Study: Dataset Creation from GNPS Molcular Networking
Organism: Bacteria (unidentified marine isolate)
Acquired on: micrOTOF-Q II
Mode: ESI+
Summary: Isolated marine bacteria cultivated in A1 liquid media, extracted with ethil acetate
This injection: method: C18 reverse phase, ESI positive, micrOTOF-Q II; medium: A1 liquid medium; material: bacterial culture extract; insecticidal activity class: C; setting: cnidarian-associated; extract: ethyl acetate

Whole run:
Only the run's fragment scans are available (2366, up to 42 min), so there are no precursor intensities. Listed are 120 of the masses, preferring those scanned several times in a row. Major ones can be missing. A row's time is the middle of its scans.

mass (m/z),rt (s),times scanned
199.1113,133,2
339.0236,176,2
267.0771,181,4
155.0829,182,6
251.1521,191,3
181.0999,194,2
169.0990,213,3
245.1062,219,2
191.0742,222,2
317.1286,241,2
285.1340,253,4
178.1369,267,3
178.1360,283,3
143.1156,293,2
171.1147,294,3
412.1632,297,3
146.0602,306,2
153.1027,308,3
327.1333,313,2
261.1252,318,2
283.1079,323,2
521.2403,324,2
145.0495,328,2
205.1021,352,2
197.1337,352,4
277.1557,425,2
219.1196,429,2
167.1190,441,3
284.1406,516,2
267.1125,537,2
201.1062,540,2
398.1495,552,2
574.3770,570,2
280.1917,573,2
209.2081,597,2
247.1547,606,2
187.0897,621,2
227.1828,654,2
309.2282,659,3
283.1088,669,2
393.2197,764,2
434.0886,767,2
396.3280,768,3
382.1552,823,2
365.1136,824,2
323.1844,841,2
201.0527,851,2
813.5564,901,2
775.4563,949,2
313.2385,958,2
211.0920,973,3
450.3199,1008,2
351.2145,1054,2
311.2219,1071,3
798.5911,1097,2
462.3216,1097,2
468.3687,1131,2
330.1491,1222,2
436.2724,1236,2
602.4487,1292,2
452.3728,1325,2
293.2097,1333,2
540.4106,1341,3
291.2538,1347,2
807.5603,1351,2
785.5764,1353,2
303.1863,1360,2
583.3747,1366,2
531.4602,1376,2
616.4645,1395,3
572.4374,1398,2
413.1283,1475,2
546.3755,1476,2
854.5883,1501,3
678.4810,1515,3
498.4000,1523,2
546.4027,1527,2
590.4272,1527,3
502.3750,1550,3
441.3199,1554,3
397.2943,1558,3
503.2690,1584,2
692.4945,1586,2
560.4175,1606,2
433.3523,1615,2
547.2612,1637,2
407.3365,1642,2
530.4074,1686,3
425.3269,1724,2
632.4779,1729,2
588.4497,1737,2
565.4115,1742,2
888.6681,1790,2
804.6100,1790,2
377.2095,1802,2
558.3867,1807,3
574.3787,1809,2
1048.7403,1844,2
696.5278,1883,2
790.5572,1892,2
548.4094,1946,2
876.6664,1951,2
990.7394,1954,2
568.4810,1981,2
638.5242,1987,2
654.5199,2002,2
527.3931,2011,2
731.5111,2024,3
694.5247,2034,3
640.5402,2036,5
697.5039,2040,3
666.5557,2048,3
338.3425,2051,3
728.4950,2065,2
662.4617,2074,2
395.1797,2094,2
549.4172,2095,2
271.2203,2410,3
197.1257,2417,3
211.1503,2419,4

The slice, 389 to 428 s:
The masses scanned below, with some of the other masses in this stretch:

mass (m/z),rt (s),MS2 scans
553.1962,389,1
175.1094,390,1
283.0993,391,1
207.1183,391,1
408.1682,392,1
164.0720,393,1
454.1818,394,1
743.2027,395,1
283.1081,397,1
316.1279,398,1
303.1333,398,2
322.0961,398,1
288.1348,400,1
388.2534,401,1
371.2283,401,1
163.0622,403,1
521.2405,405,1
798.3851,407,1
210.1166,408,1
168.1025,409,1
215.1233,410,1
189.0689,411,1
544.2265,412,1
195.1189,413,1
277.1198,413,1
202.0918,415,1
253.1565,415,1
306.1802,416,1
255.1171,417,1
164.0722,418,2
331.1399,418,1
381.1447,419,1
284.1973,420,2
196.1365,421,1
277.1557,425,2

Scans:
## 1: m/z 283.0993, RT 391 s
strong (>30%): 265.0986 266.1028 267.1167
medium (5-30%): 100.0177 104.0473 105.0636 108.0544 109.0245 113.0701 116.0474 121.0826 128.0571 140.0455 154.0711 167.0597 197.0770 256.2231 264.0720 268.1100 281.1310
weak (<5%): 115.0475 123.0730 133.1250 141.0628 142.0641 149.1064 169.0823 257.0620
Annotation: By mass alone: 113.0701 C5H9N2O+, 108.0544 C5H6N3+. No formula scored well. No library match.

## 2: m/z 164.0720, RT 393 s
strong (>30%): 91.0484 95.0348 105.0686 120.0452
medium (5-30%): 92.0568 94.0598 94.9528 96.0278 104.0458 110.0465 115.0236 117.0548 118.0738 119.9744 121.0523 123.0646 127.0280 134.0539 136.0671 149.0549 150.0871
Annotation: Best ion formula, uncertain: C9H10NO2+. Much of the strong signal is not assigned to this ion.

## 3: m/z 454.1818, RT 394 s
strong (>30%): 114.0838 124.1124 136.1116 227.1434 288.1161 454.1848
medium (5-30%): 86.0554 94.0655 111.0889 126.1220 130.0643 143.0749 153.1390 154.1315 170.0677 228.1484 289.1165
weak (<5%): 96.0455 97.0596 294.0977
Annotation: By mass alone: 153.1390 C9H17N2+, 136.1116 C9H14N+, 130.0643 C9H8N+, 124.1124 C8H14N+, 94.0655 C6H8N+. Often a marker: 130.0643 (indole methylene); isomers are possible. No formula scored well. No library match.

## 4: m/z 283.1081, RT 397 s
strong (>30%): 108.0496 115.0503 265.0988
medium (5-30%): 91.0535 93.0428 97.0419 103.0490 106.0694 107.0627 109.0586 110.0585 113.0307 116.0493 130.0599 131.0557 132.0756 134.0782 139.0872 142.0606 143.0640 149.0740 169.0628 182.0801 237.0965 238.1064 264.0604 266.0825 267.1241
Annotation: By mass alone: 116.0493 C8H6N+, 103.0490 C3H7N2O2+, 91.0535 C7H7+. No formula scored well. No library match.

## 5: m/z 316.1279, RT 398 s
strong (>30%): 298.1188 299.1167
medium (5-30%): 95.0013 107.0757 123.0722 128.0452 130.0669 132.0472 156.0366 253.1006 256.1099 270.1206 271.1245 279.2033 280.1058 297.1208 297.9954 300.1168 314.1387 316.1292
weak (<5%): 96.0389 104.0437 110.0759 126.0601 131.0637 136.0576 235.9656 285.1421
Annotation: Best ion formula, uncertain: C16H18N3O4+. A better scan would help confirm this.

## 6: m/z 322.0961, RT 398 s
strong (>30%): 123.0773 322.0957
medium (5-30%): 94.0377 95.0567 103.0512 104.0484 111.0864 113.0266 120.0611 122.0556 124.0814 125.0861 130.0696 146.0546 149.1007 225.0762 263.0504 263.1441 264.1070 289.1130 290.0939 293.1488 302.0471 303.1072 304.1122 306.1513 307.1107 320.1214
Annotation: By mass alone: 104.0484 C7H6N+. No formula scored well. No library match.

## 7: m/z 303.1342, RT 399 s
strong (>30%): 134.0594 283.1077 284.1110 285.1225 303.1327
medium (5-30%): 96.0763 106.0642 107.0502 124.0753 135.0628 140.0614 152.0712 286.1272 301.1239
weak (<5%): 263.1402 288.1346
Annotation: Mass differences fit H2O to 285.1225. By mass alone: 106.0642 C7H8N+. No formula scored well. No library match.

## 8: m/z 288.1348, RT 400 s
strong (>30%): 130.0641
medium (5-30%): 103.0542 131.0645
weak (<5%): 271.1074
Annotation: Best ion formula, uncertain: C15H18N3O3+.
Assigned peaks: m/z 271.1074 C15H15N2O3+; m/z 130.0641 C9H8N+; m/z 103.0542 C8H7+

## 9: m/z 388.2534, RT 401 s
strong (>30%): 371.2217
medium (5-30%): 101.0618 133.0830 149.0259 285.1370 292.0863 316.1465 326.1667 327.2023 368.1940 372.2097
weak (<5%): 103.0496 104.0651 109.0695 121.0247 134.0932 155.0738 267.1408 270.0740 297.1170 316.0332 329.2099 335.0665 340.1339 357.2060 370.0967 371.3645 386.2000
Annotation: Best ion formula, uncertain: C16H38NO9+. A better scan would help confirm this.

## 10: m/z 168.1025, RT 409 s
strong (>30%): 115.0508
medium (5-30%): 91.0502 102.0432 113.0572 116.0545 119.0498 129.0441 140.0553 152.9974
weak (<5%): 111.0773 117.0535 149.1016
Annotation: The ion is C9H14NO2+. Much of the strong signal is not assigned to this ion.

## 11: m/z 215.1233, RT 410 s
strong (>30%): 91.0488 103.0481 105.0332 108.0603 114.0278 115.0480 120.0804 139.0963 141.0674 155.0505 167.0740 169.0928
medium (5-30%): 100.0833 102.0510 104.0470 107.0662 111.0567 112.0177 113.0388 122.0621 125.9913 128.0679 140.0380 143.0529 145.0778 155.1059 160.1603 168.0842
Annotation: No formula scored well. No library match.

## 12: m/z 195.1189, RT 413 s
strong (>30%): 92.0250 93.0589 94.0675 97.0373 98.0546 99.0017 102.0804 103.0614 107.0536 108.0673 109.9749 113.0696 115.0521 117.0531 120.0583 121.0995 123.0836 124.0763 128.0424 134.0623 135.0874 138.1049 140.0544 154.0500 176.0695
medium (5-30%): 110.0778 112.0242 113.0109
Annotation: By mass alone: 113.0696 C5H9N2O+. No formula scored well. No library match.

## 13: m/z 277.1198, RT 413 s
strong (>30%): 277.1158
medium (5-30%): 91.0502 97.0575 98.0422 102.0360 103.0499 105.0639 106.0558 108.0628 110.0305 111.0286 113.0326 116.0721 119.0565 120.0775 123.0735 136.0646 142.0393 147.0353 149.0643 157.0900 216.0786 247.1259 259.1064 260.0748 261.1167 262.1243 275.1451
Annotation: Best ion formula, uncertain: C14H17N2O4+.

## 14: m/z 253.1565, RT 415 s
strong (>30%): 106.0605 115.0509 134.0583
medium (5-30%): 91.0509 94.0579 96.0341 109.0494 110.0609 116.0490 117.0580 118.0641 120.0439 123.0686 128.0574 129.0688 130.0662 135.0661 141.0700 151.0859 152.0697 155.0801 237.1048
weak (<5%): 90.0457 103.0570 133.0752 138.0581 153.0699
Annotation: By mass alone: 129.0688 C10H9+. No formula scored well. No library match.

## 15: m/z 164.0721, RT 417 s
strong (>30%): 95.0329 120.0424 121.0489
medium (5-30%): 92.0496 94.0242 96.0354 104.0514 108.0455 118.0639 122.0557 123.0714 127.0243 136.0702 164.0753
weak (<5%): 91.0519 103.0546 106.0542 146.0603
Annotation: Best ion formula, uncertain: C9H10NO2+. Much of the strong signal is not assigned to this ion.

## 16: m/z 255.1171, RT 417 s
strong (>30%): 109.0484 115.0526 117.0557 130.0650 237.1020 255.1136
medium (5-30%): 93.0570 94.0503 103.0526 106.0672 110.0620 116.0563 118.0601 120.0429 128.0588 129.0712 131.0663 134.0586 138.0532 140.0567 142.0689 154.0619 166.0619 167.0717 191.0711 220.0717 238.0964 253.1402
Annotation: By mass alone: 109.0484 C3H9O4+. No formula scored well. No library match.

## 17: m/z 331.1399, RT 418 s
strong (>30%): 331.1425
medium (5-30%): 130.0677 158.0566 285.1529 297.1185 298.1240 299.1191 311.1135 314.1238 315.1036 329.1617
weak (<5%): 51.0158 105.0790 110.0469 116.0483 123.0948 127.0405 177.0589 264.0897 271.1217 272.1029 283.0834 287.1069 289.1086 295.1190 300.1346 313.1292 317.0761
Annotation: By mass alone: 116.0483 C8H6N+. No formula scored well. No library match.

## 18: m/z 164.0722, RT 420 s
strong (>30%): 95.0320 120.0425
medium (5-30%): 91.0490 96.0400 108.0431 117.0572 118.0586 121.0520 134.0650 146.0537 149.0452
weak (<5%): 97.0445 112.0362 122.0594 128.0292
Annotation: C9H10NO2+; most likely C9H9NO2 as [M+H]+. No structure assigned. Much of the strong signal is not assigned to this ion.

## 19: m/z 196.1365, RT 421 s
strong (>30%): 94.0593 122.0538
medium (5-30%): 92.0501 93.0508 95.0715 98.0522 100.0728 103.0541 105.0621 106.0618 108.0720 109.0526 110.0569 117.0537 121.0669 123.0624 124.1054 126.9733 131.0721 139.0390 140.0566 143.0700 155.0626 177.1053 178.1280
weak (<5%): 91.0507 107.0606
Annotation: No formula scored well. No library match.

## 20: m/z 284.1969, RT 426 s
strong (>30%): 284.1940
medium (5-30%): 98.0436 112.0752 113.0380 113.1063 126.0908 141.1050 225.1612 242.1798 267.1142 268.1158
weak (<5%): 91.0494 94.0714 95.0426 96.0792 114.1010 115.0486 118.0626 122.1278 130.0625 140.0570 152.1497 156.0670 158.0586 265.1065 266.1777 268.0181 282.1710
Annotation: By mass alone: 114.1010 C5H12N3+, 113.1063 C6H13N2+. No formula scored well. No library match.

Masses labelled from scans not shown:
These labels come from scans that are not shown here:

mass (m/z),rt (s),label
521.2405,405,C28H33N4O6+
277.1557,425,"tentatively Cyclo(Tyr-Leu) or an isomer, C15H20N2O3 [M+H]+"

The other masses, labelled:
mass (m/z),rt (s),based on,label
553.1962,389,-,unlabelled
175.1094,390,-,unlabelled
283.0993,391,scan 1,unlabelled
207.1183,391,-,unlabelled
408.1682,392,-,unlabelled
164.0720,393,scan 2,tentatively C9H10NO2+ (the spectrum may be mixed)
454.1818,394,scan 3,unlabelled
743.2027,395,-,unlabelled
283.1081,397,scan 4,unlabelled
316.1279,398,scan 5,tentatively C16H18N3O4+
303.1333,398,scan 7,unlabelled
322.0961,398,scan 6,unlabelled
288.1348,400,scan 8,tentatively C15H18N3O3+
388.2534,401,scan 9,tentatively C16H38NO9+
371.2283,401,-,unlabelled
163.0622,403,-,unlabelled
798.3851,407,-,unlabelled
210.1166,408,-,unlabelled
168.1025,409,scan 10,probably C9H14NO2+ (the spectrum may be mixed)
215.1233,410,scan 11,unlabelled
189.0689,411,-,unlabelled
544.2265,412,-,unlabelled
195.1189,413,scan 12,unlabelled
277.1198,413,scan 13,tentatively C14H17N2O4+
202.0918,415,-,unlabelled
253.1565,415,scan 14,unlabelled
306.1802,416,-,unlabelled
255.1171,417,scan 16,unlabelled
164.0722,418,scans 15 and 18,probably C9H9NO2 [M+H]+ (the spectrum may be mixed)
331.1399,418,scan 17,unlabelled
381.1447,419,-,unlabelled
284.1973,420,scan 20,unlabelled
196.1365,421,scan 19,unlabelled